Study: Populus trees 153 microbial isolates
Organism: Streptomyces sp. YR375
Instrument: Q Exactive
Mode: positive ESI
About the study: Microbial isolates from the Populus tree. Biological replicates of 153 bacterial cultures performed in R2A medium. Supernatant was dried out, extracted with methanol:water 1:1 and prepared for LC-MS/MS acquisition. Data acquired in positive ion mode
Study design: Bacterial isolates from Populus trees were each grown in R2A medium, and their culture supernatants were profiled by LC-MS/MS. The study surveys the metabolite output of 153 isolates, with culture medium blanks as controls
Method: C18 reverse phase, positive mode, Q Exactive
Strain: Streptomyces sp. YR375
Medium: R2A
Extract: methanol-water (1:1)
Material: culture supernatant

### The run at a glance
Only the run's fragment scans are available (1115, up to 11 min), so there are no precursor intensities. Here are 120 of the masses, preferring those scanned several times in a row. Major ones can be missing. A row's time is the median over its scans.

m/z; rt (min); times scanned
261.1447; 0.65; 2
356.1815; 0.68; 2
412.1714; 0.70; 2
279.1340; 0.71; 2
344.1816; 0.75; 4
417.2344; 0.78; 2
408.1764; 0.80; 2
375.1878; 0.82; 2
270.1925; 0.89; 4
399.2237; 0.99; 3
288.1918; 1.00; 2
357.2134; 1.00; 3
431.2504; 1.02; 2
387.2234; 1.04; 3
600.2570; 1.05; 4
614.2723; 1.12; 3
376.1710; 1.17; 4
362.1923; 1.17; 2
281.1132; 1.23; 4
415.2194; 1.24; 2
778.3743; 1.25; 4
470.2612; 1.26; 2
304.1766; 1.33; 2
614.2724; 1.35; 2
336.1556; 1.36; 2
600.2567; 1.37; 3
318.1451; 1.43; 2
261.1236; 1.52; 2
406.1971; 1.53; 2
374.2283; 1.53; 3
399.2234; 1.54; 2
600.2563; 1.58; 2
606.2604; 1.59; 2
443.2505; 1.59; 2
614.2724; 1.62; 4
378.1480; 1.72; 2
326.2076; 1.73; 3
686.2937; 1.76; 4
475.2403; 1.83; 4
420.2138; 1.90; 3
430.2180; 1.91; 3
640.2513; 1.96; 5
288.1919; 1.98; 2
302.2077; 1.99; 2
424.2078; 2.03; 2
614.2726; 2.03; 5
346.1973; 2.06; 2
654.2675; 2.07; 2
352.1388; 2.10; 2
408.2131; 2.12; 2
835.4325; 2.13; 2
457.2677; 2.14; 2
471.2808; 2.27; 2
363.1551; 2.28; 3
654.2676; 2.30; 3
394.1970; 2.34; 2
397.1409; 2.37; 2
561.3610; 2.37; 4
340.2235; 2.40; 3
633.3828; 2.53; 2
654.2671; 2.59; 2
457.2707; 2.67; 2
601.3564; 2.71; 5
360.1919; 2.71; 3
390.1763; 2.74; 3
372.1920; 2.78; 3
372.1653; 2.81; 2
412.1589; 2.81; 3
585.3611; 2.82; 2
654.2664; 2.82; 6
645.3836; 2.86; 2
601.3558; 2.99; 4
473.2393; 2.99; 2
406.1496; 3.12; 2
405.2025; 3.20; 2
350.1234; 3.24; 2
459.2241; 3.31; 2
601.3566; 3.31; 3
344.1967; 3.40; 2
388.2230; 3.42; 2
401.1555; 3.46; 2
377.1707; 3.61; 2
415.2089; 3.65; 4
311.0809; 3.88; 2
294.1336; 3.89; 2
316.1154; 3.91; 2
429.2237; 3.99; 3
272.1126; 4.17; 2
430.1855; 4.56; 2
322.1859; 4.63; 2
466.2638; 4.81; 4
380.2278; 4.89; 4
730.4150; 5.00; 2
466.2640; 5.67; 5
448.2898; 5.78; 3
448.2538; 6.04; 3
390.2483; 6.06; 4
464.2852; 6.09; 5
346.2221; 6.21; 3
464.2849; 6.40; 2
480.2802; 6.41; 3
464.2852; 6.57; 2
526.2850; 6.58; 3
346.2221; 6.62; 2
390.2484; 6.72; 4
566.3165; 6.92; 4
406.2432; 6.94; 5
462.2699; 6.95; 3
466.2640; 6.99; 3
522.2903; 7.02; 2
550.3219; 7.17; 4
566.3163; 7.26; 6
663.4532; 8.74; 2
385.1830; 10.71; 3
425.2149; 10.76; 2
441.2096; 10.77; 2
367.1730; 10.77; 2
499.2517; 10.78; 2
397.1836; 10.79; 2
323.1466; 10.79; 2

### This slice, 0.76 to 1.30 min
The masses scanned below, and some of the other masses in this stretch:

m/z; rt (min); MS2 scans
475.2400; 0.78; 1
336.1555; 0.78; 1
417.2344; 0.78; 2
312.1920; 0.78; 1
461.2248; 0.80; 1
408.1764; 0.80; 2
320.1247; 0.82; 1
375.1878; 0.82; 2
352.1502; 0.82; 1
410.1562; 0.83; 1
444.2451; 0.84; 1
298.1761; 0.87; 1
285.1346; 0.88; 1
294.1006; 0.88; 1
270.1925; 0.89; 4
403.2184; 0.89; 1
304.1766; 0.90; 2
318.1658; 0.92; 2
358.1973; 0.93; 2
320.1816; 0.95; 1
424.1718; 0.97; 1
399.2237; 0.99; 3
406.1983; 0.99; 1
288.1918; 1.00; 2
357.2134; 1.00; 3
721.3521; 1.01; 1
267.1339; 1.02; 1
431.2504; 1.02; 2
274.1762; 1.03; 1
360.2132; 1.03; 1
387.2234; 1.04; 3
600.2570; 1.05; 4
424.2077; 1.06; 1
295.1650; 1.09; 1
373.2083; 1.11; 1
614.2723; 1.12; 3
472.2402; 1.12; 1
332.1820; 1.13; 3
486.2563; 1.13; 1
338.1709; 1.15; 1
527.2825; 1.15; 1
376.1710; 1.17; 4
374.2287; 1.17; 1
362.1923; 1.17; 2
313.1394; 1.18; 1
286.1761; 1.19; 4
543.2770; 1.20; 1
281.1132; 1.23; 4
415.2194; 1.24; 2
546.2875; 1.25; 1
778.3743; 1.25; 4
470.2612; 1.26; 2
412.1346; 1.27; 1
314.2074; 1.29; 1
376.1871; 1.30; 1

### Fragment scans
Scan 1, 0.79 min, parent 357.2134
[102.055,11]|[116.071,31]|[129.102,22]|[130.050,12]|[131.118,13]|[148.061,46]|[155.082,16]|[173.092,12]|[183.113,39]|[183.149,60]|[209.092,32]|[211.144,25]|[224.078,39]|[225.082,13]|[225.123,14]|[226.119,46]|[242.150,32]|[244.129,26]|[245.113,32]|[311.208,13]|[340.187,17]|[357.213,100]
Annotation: Likely formula C16H28N4O5 ([M+H]+, ion C16H29N4O5+).
Assigned peaks:
  102.055 C4H8NO2+
  116.071 C5H10NO2+
  129.102 C6H13N2O+
  130.050 C5H8NO3+
  131.118 C6H15N2O+
  148.061 C5H10NO4+
  155.082 C7H11N2O2+
  173.092 C7H13N2O3+ (loss of C9H16N2O2)
  183.113 C9H15N2O2+ (loss of C7H14N2O3)
  183.149 C10H19N2O+ (loss of C6H10N2O4)
  209.092 C10H13N2O3+ (loss of C6H16N2O2)
  211.144 C11H19N2O2+ (loss of C5H10N2O3)
  225.123 C11H17N2O3+ (loss of C5H12N2O2)
  226.119 C10H16N3O3+ (loss of C6H13NO2)
  242.150 C11H20N3O3+ (loss of C5H9NO2)
  244.129 C10H18N3O4+ (loss of C6H11NO)
  245.113 C10H17N2O5+ (loss of C6H12N2)
  311.208 C15H27N4O3+ (loss of CH2O2)
  340.187 C16H26N3O5+ (loss of NH3)
  357.213 precursor

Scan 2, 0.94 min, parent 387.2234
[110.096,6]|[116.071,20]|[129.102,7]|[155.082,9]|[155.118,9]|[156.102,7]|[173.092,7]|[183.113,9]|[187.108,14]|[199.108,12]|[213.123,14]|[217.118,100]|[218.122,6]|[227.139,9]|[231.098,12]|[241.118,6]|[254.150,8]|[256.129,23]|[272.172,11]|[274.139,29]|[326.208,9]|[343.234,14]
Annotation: Likely formula C17H30N4O6 ([M+H]+, ion C17H31N4O6+).
Assigned peaks:
  110.096 C7H12N+
  116.071 C5H10NO2+
  129.102 C6H13N2O+
  155.082 C7H11N2O2+
  155.118 C8H15N2O+
  156.102 C8H14NO2+
  173.092 C7H13N2O3+
  183.113 C9H15N2O2+
  187.108 C8H15N2O3+
  199.108 C9H15N2O3+ (loss of C8H16N2O3)
  213.123 C10H17N2O3+ (loss of C7H14N2O3)
  217.118 C9H17N2O4+ (loss of C8H14N2O2)
  227.139 C11H19N2O3+ (loss of C6H12N2O3)
  231.098 C9H15N2O5+ (loss of C8H16N2O)
  241.118 C11H17N2O4+ (loss of C6H14N2O2)
  254.150 C12H20N3O3+ (loss of C5H11NO3)
  256.129 C11H18N3O4+ (loss of C6H13NO2)
  274.139 C11H20N3O5+ (loss of C6H11NO)
  326.208 C16H28N3O4+ (loss of CH3NO2)
  343.234 C16H31N4O4+ (loss of CO2)

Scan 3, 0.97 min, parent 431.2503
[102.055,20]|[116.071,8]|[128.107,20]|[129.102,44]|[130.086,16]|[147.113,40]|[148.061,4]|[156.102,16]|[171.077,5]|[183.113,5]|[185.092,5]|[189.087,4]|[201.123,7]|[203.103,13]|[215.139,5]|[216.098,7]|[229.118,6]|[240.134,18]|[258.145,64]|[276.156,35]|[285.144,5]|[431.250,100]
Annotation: Likely formula C19H34N4O7 ([M+H]+, ion C19H35N4O7+).
Ranked candidates for C19H34N4O7 [M+H]+:
  CC(=O)NC(CC(C)C)C(=O)NC(CCC(=O)O)C(=O)NC(CCCCN)C(=O)O (in silico) (0.08)
  CCC(C)C(NC(C)=O)C(=O)NC(CCC(=O)O)C(=O)NC(CCCCN)C(=O)O (in silico) (0.07)
  none of these (0.85)
Assigned peaks:
  102.055 C4H8NO2+
  116.071 C5H10NO2+
  128.107 C7H14NO+
  129.102 C6H13N2O+
  130.086 C6H12NO2+
  147.113 C6H15N2O2+
  148.061 C5H10NO4+
  156.102 C8H14NO2+
  171.077 C7H11N2O3+
  183.113 C9H15N2O2+
  185.092 C8H13N2O3+
  189.087 C7H13N2O4+
  201.123 C9H17N2O3+
  203.103 C8H15N2O4+
  215.139 C10H19N2O3+
  216.098 C8H14N3O4+
  229.118 C10H17N2O4+
  240.134 C11H18N3O3+ (loss of C8H17NO4)
  258.145 C11H20N3O4+ (loss of C8H15NO3)
  276.156 C11H22N3O5+ (loss of C8H13NO2)
  285.144 C13H21N2O5+ (loss of C6H14N2O2)
  431.250 precursor

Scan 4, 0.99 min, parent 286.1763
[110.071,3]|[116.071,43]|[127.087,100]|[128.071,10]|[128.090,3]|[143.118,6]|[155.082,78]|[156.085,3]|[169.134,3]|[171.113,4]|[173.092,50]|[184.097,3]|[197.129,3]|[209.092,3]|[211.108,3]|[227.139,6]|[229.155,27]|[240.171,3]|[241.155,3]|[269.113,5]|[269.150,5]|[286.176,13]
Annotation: Likely formula C13H23N3O4 ([M+H]+, ion C13H24N3O4+). Likely class: Polypeptides.
Ranked candidates for C13H23N3O4 [M+H]+:
  Gly-Pro-Ile, CCC(C)C(NC(=O)C1CCCN1C(=O)CN)C(=O)O (0.20)
  Gly-Pro-Leu, CC(C)CC(NC(=O)C1CCCN1C(=O)CN)C(=O)O (0.17)
  none of these (0.63)
Assigned peaks:
  116.071 C5H10NO2+ (loss of C8H14N2O2)
  127.087 C6H11N2O+ (loss of C7H13NO3)
  128.071 C6H10NO2+ (loss of C7H14N2O2)
  143.118 C7H15N2O+ (loss of C6H9NO3)
  155.082 C7H11N2O2+ (loss of C6H13NO2)
  173.092 C7H13N2O3+ (loss of C6H11NO)
  227.139 C11H19N2O3+ (loss of C2H5NO)
  229.155 C11H21N2O3+ (loss of C2H3NO)
  269.150 C13H21N2O4+ (loss of NH3)
  286.176 precursor

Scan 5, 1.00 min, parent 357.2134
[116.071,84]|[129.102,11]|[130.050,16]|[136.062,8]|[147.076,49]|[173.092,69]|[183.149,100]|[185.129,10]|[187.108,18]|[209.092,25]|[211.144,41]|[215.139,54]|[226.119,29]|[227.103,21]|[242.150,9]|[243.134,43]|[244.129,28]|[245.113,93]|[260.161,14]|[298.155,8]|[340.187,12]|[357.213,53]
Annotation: Likely formula C16H28N4O5 ([M+H]+, ion C16H29N4O5+).
Assigned peaks:
  116.071 C5H10NO2+
  129.102 C6H13N2O+
  130.050 C5H8NO3+
  147.076 C5H11N2O3+
  173.092 C7H13N2O3+ (loss of C9H16N2O2)
  183.149 C10H19N2O+ (loss of C6H10N2O4)
  185.129 C9H17N2O2+ (loss of C7H12N2O3)
  187.108 C8H15N2O3+ (loss of C8H14N2O2)
  209.092 C10H13N2O3+ (loss of C6H16N2O2)
  211.144 C11H19N2O2+ (loss of C5H10N2O3)
  215.139 C10H19N2O3+ (loss of C6H10N2O2)
  226.119 C10H16N3O3+ (loss of C6H13NO2)
  227.103 C10H15N2O4+ (loss of C6H14N2O)
  242.150 C11H20N3O3+ (loss of C5H9NO2)
  243.134 C11H19N2O4+ (loss of C5H10N2O)
  244.129 C10H18N3O4+ (loss of C6H11NO)
  245.113 C10H17N2O5+ (loss of C6H12N2)
  260.161 C11H22N3O4+ (loss of C5H7NO)
  340.187 C16H26N3O5+ (loss of NH3)
  357.213 precursor

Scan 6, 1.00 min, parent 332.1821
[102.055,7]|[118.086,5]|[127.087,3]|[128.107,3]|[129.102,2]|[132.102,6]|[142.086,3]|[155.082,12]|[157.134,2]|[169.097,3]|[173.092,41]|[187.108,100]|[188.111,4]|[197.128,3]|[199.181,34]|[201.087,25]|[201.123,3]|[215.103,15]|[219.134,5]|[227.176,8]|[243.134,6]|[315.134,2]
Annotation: Likely formula C14H25N3O6 ([M+H]+, ion C14H26N3O6+).
Assigned peaks:
  102.055 C4H8NO2+
  118.086 C5H12NO2+
  132.102 C6H14NO2+
  155.082 C7H11N2O2+ (loss of C7H15NO4)
  173.092 C7H13N2O3+ (loss of C7H13NO3)
  187.108 C8H15N2O3+ (loss of C6H11NO3)
  199.181 C11H23N2O+ (loss of C3H3NO5)
  201.087 C8H13N2O4+ (loss of C6H13NO2)
  215.103 C9H15N2O4+ (loss of C5H11NO2)
  219.134 C9H19N2O4+ (loss of C5H7NO2)
  227.176 C12H23N2O2+ (loss of C2H3NO4)
  243.134 C11H19N2O4+ (loss of C3H7NO2)

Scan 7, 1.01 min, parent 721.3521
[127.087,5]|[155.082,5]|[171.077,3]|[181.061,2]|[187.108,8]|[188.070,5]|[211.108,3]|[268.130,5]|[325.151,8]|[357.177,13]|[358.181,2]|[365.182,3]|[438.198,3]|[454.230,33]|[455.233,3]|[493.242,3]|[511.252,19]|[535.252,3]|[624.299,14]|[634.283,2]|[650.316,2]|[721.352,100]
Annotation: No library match. No confident formula. By mass alone: 171.077 C7H11N2O3+, 155.082 C7H11N2O2+, 127.087 C6H11N2O+.

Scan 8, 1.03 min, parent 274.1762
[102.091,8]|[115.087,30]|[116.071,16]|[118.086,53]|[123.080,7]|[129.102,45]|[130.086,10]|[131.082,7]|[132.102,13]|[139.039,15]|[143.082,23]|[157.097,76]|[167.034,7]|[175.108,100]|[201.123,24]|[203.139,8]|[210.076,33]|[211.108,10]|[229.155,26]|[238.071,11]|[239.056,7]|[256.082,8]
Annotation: Tentative composition C12H24N3O4+. Likely class: Carboxylic acids and derivatives.
Ranked candidates for C12H23N3O4 [M+H]+:
  Gly-Val-Val, CC(C)C(NC(=O)C(NC(=O)CN)C(C)C)C(=O)O (0.10)
  Val-Gly-Val, CC(C)C(N)C(=O)NCC(=O)NC(C(=O)O)C(C)C (0.06)
  none of these (0.84)
Assigned peaks:
  102.091 C5H12NO+ (loss of C7H12N2O3)
  115.087 C5H11N2O+ (loss of C7H13NO3)
  116.071 C5H10NO2+ (loss of C7H14N2O2)
  118.086 C5H12NO2+ (loss of C7H12N2O2)
  123.080 C8H11O+ (loss of C4H13N3O3)
  129.102 C6H13N2O+ (loss of C6H11NO3)
  130.086 C6H12NO2+ (loss of C6H12N2O2)
  131.082 C5H11N2O2+ (loss of C7H13NO2)
  132.102 C6H14NO2+ (loss of C6H10N2O2)
  139.039 C7H7O3+
  143.082 C6H11N2O2+ (loss of C6H13NO2)
  157.097 C7H13N2O2+ (loss of C5H11NO2)
  175.108 C7H15N2O3+ (loss of C5H9NO)
  201.123 C9H17N2O3+ (loss of C3H7NO)
  203.139 C9H19N2O3+ (loss of C3H5NO)
  211.108 C10H15N2O3+
  229.155 C11H21N2O3+ (loss of CH3NO)

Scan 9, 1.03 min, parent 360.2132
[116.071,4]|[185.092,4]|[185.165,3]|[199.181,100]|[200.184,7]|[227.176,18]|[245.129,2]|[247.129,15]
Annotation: Likely formula C16H29N3O6 ([M+H]+, ion C16H30N3O6+).
Assigned peaks:
  185.092 C8H13N2O3+ (loss of C8H17NO3)
  199.181 C11H23N2O+ (loss of C5H7NO5)
  227.176 C12H23N2O2+ (loss of C4H7NO4)
  247.129 C10H19N2O5+ (loss of C6H11NO)

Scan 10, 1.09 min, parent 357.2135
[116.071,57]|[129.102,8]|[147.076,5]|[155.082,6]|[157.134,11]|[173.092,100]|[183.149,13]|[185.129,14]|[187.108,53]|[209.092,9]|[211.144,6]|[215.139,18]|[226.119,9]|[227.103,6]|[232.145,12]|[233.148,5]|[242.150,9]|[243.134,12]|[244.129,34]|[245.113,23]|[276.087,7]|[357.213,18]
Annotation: Likely formula C16H28N4O5 ([M+H]+, ion C16H29N4O5+).
Assigned peaks:
  116.071 C5H10NO2+
  129.102 C6H13N2O+
  147.076 C5H11N2O3+
  155.082 C7H11N2O2+
  157.134 C8H17N2O+
  173.092 C7H13N2O3+ (loss of C9H16N2O2)
  183.149 C10H19N2O+ (loss of C6H10N2O4)
  185.129 C9H17N2O2+ (loss of C7H12N2O3)
  187.108 C8H15N2O3+ (loss of C8H14N2O2)
  209.092 C10H13N2O3+ (loss of C6H16N2O2)
  211.144 C11H19N2O2+ (loss of C5H10N2O3)
  215.139 C10H19N2O3+ (loss of C6H10N2O2)
  226.119 C10H16N3O3+ (loss of C6H13NO2)
  227.103 C10H15N2O4+ (loss of C6H14N2O)
  232.145 C13H18N3O+
  242.150 C11H20N3O3+ (loss of C5H9NO2)
  243.134 C11H19N2O4+ (loss of C5H10N2O)
  244.129 C10H18N3O4+ (loss of C6H11NO)
  245.113 C10H17N2O5+ (loss of C6H12N2)
  357.213 precursor

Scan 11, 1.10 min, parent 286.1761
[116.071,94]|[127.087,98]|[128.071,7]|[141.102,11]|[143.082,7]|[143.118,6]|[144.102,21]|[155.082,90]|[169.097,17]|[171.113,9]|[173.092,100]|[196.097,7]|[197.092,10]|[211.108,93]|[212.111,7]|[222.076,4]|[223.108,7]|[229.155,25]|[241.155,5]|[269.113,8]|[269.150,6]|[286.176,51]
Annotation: Likely formula C13H23N3O4 ([M+H]+, ion C13H24N3O4+).
Assigned peaks:
  116.071 C5H10NO2+ (loss of C8H14N2O2)
  127.087 C6H11N2O+ (loss of C7H13NO3)
  128.071 C6H10NO2+ (loss of C7H14N2O2)
  141.102 C7H13N2O+ (loss of C6H11NO3)
  143.082 C6H11N2O2+ (loss of C7H13NO2)
  143.118 C7H15N2O+ (loss of C6H9NO3)
  144.102 C7H14NO2+ (loss of C6H10N2O2)
  155.082 C7H11N2O2+ (loss of C6H13NO2)
  169.097 C8H13N2O2+ (loss of C5H11NO2)
  171.113 C8H15N2O2+ (loss of C5H9NO2)
  173.092 C7H13N2O3+ (loss of C6H11NO)
  196.097 C10H14NO3+ (loss of C3H10N2O)
  197.092 C9H13N2O3+ (loss of C4H11NO)
  211.108 C10H15N2O3+ (loss of C3H9NO)
  223.108 C11H15N2O3+
  229.155 C11H21N2O3+ (loss of C2H3NO)
  241.155 C12H21N2O3+ (loss of CH3NO)
  269.150 C13H21N2O4+ (loss of NH3)
  286.176 precursor

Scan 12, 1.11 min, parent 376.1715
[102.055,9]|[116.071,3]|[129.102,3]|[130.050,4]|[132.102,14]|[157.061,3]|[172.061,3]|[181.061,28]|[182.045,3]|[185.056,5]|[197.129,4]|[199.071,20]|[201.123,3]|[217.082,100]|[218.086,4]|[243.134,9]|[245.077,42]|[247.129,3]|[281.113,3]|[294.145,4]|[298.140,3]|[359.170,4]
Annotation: Likely formula C15H25N3O8 ([M+H]+, ion C15H26N3O8+).
Assigned peaks:
  102.055 C4H8NO2+
  130.050 C5H8NO3+
  132.102 C6H14NO2+
  181.061 C8H9N2O3+ (loss of C7H17NO5)
  185.056 C7H9N2O4+ (loss of C8H17NO4)
  199.071 C8H11N2O4+ (loss of C7H15NO4)
  217.082 C8H13N2O5+ (loss of C7H13NO3)
  243.134 C11H19N2O4+ (loss of C4H7NO4)
  245.077 C9H13N2O6+ (loss of C6H13NO2)
  294.145 C14H20N3O4+

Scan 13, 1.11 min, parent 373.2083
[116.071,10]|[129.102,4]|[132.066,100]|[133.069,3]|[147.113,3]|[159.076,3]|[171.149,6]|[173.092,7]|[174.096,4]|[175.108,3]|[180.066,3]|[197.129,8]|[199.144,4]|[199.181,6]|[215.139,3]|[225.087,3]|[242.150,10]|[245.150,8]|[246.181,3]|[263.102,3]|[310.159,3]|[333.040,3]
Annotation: Likely formula C16H28N4O6 ([M+H]+, ion C16H29N4O6+). Likely class: Carboxylic acids and derivatives.
Assigned peaks:
  116.071 C5H10NO2+
  129.102 C6H13N2O+
  132.066 C5H10NO3+
  171.149 C9H19N2O+
  173.092 C7H13N2O3+
  197.129 C10H17N2O2+ (loss of C6H12N2O4)
  199.181 C11H23N2O+ (loss of C5H6N2O5)
  242.150 C11H20N3O3+ (loss of C5H9NO3)
  245.150 C11H21N2O4+ (loss of C5H8N2O2)

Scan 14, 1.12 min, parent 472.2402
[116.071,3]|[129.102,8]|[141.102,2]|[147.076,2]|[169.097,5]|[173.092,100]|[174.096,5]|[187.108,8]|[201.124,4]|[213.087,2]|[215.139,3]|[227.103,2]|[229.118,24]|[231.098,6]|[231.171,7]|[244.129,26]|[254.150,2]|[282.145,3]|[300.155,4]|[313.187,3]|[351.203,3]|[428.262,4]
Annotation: Tentative composition C20H34N5O8+.
Ranked candidates for C20H33N5O8 [M+H]+:
  CC(C)CC1NC(=O)C(C)NC(=O)C(C)NC(=O)C(C(C)O)NC(=O)C(CC(=O)O)NC1=O (0.19)
  CCC(C)C1NC(=O)C(C)NC(=O)C(C)NC(=O)C(C(C)O)NC(=O)C(CC(=O)O)NC1=O (0.07)
  none of these (0.74)
Assigned peaks:
  129.102 C6H13N2O+
  169.097 C8H13N2O2+
  173.092 C7H13N2O3+
  187.108 C8H15N2O3+
  229.118 C10H17N2O4+
  231.098 C9H15N2O5+
  231.171 C11H23N2O3+
  244.129 C10H18N3O4+

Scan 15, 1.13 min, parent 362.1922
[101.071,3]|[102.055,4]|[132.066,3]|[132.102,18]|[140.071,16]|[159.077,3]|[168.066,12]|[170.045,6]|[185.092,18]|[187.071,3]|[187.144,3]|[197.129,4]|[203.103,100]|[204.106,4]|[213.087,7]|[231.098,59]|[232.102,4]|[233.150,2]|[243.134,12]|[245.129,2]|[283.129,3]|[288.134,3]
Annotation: Likely formula C15H27N3O7 ([M+H]+, ion C15H28N3O7+).
Assigned peaks:
  132.102 C6H14NO2+
  140.071 C7H10NO2+
  168.066 C8H10NO3+ (loss of C7H18N2O4)
  170.045 C7H8NO4+ (loss of C8H20N2O3)
  185.092 C8H13N2O3+ (loss of C7H15NO4)
  197.129 C10H17N2O2+ (loss of C5H11NO5)
  203.103 C8H15N2O4+ (loss of C7H13NO3)
  213.087 C9H13N2O4+ (loss of C6H15NO3)
  231.098 C9H15N2O5+ (loss of C6H13NO2)
  243.134 C11H19N2O4+ (loss of C4H9NO3)

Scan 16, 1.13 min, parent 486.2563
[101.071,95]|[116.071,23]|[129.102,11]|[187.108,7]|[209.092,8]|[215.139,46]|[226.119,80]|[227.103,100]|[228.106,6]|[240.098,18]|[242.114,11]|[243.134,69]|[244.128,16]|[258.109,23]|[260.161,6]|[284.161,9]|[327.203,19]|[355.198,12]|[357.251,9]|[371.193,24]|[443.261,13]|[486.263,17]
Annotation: Likely formula C21H35N5O8 ([M+H]+, ion C21H36N5O8+).
Assigned peaks:
  101.071 C4H9N2O+
  116.071 C5H10NO2+
  129.102 C6H13N2O+
  187.108 C8H15N2O3+
  209.092 C10H13N2O3+
  215.139 C10H19N2O3+
  226.119 C10H16N3O3+
  227.103 C10H15N2O4+
  240.098 C10H14N3O4+
  242.114 C10H16N3O4+
  243.134 C11H19N2O4+
  258.109 C10H16N3O5+
  260.161 C11H22N3O4+
  284.161 C13H22N3O4+
  355.198 C16H27N4O5+ (loss of C5H9NO3)
  357.251 C17H33N4O4+ (loss of C4H3NO4)
  371.193 C16H27N4O6+ (loss of C5H9NO2)

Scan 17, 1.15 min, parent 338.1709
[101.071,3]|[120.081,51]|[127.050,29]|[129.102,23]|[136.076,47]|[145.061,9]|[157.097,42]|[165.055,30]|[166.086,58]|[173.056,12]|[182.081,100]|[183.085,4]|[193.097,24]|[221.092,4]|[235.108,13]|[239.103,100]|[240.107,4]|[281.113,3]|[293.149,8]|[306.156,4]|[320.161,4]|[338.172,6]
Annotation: Tentatively Val-Gly-Tyr, CC(C)C(N)C(=O)NCC(=O)NC(Cc1ccc(O)cc1)C(=O)O or a related isomer (C16H23N3O5, [M+H]+). This scan alone may not settle the call.
Ranked candidates for C16H23N3O5 [M+H]+:
  Val-Gly-Tyr, CC(C)C(N)C(=O)NCC(=O)NC(Cc1ccc(O)cc1)C(=O)O (0.37)
  Gly-Val-Tyr, CC(C)C(NC(=O)CN)C(=O)NC(Cc1ccc(O)cc1)C(=O)O (0.11)
  none of these (0.52)
Assigned peaks:
  120.081 C8H10N+
  127.050 C5H7N2O2+
  129.102 C6H13N2O+
  136.076 C8H10NO+
  145.061 C5H9N2O3+ (loss of C11H15NO2)
  157.097 C7H13N2O2+ (loss of C9H11NO3)
  165.055 C9H9O3+ (loss of C7H15N3O2)
  166.086 C9H12NO2+ (loss of C7H12N2O3)
  173.056 C6H9N2O4+ (loss of C10H15NO)
  182.081 C9H12NO3+ (loss of C7H12N2O2)
  193.097 C10H13N2O2+ (loss of C6H11NO3)
  221.092 C11H13N2O3+ (loss of C5H11NO2)
  235.108 C12H15N2O3+ (loss of C4H9NO2)
  239.103 C11H15N2O4+ (loss of C5H9NO)
  293.149 C15H21N2O4+ (loss of CH3NO)
  320.161 C16H22N3O4+ (loss of H2O)
  338.172 precursor

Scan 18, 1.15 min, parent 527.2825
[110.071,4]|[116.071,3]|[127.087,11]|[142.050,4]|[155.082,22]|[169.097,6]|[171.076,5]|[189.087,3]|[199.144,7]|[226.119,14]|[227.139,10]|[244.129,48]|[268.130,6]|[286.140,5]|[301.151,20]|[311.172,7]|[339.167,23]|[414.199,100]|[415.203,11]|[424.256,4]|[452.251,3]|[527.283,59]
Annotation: Ion formula C23H39N6O8+; adduct and structure open. Another ion of the same compound would help confirm this.
Assigned peaks:
  127.087 C6H11N2O+
  155.082 C7H11N2O2+
  169.097 C8H13N2O2+
  171.076 C7H11N2O3+
  199.144 C10H19N2O2+
  226.119 C10H16N3O3+
  227.139 C11H19N2O3+
  244.129 C10H18N3O4+
  268.130 C12H18N3O4+
  286.140 C12H20N3O5+
  301.151 C12H21N4O5+
  311.172 C14H23N4O4+
  339.167 C15H23N4O5+ (loss of C8H16N2O3)
  414.199 C17H28N5O7+ (loss of C6H11NO)
  527.283 precursor

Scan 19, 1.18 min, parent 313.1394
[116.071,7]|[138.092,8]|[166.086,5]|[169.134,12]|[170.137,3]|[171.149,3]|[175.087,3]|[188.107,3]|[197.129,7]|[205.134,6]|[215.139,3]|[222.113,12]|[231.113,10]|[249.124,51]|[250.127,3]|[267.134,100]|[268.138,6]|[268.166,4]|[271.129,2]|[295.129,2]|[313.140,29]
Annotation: Likely formula C14H20N2O6 ([M+H]+, ion C14H21N2O6+). Likely class: Carboxylic acids and derivatives.
Assigned peaks:
  116.071 C5H10NO2+ (loss of C9H11NO4)
  138.092 C8H12NO+ (loss of C6H9NO5)
  166.086 C9H12NO2+ (loss of C5H9NO4)
  169.134 C9H17N2O+ (loss of C5H4O5)
  197.129 C10H17N2O2+ (loss of C4H4O4)
  205.134 C12H17N2O+ (loss of C2H4O5)
  222.113 C12H16NO3+ (loss of C2H5NO3)
  231.113 C13H15N2O2+
  249.124 C13H17N2O3+ (loss of CH2O2 + H2O)
  267.134 C13H19N2O4+ (loss of CH2O2)
  313.140 precursor

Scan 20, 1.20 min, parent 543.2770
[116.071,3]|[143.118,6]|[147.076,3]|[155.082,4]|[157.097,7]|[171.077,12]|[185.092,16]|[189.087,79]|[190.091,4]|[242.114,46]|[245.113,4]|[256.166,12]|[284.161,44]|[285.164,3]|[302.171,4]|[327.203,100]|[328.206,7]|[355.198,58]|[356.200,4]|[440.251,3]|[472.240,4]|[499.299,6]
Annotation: Likely formula C23H38N6O9 ([M+H]+, ion C23H39N6O9+).
Assigned peaks:
  143.118 C7H15N2O+
  155.082 C7H11N2O2+
  157.097 C7H13N2O2+
  171.077 C7H11N2O3+
  185.092 C8H13N2O3+
  189.087 C7H13N2O4+
  242.114 C10H16N3O4+
  256.166 C12H22N3O3+
  284.161 C13H22N3O4+
  302.171 C13H24N3O5+

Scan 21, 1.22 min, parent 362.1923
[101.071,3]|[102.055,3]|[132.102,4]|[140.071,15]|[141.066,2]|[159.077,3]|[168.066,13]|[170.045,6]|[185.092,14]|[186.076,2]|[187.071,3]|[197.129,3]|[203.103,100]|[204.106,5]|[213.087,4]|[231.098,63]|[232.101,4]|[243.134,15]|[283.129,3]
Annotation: Likely formula C15H27N3O7 ([M+H]+, ion C15H28N3O7+).
Assigned peaks:
  132.102 C6H14NO2+
  140.071 C7H10NO2+
  168.066 C8H10NO3+ (loss of C7H18N2O4)
  170.045 C7H8NO4+ (loss of C8H20N2O3)
  185.092 C8H13N2O3+ (loss of C7H15NO4)
  203.103 C8H15N2O4+ (loss of C7H13NO3)
  231.098 C9H15N2O5+ (loss of C6H13NO2)
  243.134 C11H19N2O4+ (loss of C4H9NO3)

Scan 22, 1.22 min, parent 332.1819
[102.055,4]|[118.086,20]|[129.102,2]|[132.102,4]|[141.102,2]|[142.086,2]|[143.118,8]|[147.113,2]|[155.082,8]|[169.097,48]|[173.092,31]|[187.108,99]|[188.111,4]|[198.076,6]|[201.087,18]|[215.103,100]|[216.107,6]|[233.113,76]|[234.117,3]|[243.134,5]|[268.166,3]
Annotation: Likely formula C14H25N3O6 ([M+H]+, ion C14H26N3O6+).
Assigned peaks:
  102.055 C4H8NO2+
  118.086 C5H12NO2+
  143.118 C7H15N2O+ (loss of C7H11NO5)
  155.082 C7H11N2O2+ (loss of C7H15NO4)
  169.097 C8H13N2O2+ (loss of C6H13NO4)
  173.092 C7H13N2O3+ (loss of C7H13NO3)
  187.108 C8H15N2O3+ (loss of C6H11NO3)
  198.076 C9H12NO4+ (loss of C5H14N2O2)
  201.087 C8H13N2O4+ (loss of C6H13NO2)
  215.103 C9H15N2O4+ (loss of C5H11NO2)
  233.113 C9H17N2O5+ (loss of C5H9NO)
  243.134 C11H19N2O4+ (loss of C3H7NO2)

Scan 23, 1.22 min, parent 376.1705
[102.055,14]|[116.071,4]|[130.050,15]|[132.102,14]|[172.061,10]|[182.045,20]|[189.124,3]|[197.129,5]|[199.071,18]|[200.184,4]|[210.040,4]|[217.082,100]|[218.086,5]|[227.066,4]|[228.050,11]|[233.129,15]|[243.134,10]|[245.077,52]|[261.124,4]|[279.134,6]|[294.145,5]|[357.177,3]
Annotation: Likely formula C15H25N3O8 ([M+H]+, ion C15H26N3O8+).
Assigned peaks:
  102.055 C4H8NO2+
  130.050 C5H8NO3+
  132.102 C6H14NO2+
  172.061 C7H10NO4+
  182.045 C8H8NO4+ (loss of C7H18N2O4)
  197.129 C10H17N2O2+ (loss of C5H9NO6)
  199.071 C8H11N2O4+ (loss of C7H15NO4)
  217.082 C8H13N2O5+ (loss of C7H13NO3)
  227.066 C9H11N2O5+ (loss of C6H15NO3)
  228.050 C9H10NO6+ (loss of C6H16N2O2)
  233.129 C13H17N2O2+
  243.134 C11H19N2O4+ (loss of C4H7NO4)
  245.077 C9H13N2O6+ (loss of C6H13NO2)
  261.124 C14H17N2O3+
  279.134 C14H19N2O4+
  294.145 C14H20N3O4+

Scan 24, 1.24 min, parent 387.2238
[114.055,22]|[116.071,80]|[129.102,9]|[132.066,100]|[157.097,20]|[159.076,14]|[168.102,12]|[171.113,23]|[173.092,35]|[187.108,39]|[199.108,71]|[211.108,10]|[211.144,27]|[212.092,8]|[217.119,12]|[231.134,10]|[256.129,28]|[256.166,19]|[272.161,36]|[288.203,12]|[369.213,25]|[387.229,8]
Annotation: Likely formula C17H30N4O6 ([M+H]+, ion C17H31N4O6+).
Assigned peaks:
  114.055 C5H8NO2+
  116.071 C5H10NO2+
  129.102 C6H13N2O+
  132.066 C5H10NO3+
  157.097 C7H13N2O2+
  159.076 C6H11N2O3+
  168.102 C9H14NO2+
  171.113 C8H15N2O2+
  173.092 C7H13N2O3+
  187.108 C8H15N2O3+
  199.108 C9H15N2O3+ (loss of C8H16N2O3)
  211.108 C10H15N2O3+ (loss of C7H16N2O3)
  211.144 C11H19N2O2+ (loss of C6H12N2O4)
  212.092 C10H14NO4+ (loss of C7H17N3O2)
  217.119 C9H17N2O4+ (loss of C8H14N2O2)
  231.134 C10H19N2O4+ (loss of C7H12N2O2)
  256.129 C11H18N3O4+ (loss of C6H13NO2)
  256.166 C12H22N3O3+ (loss of C5H9NO3)
  272.161 C12H22N3O4+ (loss of C5H9NO2)
  369.213 C17H29N4O5+ (loss of H2O)

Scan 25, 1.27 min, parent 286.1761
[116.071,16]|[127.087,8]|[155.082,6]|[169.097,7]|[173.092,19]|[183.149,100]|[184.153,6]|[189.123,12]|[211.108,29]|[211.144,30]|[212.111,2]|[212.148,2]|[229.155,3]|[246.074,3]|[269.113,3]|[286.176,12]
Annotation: Likely formula C13H23N3O4 ([M+H]+, ion C13H24N3O4+).
Assigned peaks:
  116.071 C5H10NO2+ (loss of C8H14N2O2)
  127.087 C6H11N2O+ (loss of C7H13NO3)
  155.082 C7H11N2O2+ (loss of C6H13NO2)
  169.097 C8H13N2O2+ (loss of C5H11NO2)
  173.092 C7H13N2O3+ (loss of C6H11NO)
  183.149 C10H19N2O+ (loss of C3H5NO3)
  189.123 C8H17N2O3+ (loss of C5H7NO)
  211.108 C10H15N2O3+ (loss of C3H9NO)
  211.144 C11H19N2O2+ (loss of C2H5NO2)
  286.176 precursor

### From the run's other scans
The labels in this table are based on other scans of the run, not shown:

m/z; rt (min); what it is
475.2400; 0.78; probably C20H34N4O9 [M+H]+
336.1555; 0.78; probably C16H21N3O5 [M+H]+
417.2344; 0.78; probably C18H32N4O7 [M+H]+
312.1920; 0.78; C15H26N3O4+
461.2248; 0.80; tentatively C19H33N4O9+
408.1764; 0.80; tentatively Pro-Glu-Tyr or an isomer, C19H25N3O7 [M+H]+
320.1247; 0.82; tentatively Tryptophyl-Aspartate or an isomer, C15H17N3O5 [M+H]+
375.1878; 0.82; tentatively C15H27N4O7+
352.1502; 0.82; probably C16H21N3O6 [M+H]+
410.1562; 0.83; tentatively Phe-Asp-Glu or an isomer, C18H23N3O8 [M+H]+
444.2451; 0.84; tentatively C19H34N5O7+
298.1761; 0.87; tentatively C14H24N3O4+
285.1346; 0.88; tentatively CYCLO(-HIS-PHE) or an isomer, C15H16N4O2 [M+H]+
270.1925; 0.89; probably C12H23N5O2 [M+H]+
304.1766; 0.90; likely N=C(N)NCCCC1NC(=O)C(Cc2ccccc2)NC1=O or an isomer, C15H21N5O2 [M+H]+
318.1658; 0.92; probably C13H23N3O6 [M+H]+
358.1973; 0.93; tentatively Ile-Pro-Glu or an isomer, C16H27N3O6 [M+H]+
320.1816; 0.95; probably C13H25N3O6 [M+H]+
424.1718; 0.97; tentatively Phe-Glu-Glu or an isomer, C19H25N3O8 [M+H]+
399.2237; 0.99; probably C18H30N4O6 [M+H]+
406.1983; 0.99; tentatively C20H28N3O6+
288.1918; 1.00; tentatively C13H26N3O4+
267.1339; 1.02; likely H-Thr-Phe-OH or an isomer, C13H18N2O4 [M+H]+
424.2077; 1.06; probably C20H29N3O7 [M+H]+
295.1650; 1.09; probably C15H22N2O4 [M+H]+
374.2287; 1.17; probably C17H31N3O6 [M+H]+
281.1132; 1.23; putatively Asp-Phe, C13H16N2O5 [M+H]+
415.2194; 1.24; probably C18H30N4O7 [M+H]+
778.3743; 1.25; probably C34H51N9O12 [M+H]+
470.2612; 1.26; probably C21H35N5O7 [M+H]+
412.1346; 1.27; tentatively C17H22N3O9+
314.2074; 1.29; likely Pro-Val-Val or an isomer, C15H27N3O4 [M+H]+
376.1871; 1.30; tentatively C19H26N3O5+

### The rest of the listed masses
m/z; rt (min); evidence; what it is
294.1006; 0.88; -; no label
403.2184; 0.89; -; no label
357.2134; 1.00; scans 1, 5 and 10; probably C16H28N4O5 [M+H]+
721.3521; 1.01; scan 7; no label
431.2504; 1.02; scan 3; probably C19H34N4O7 [M+H]+
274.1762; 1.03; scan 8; tentatively C12H24N3O4+
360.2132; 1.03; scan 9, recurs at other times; probably C16H29N3O6 [M+H]+ (perhaps background, or a peak's tail)
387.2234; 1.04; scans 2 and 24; probably C17H30N4O6 [M+H]+
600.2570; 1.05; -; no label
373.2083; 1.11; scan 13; probably C16H28N4O6 [M+H]+
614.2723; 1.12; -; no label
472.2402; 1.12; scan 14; tentatively C20H34N5O8+
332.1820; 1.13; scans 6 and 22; probably C14H25N3O6 [M+H]+
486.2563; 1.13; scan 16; probably C21H35N5O8 [M+H]+
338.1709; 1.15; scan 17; tentatively Val-Gly-Tyr or an isomer, C16H23N3O5 [M+H]+
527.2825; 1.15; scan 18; probably C23H39N6O8+
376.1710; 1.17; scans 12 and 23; probably C15H25N3O8 [M+H]+
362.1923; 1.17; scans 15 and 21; probably C15H27N3O7 [M+H]+
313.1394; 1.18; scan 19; probably C14H20N2O6 [M+H]+
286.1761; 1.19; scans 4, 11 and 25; probably C13H23N3O4 [M+H]+
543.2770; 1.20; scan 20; probably C23H38N6O9 [M+H]+
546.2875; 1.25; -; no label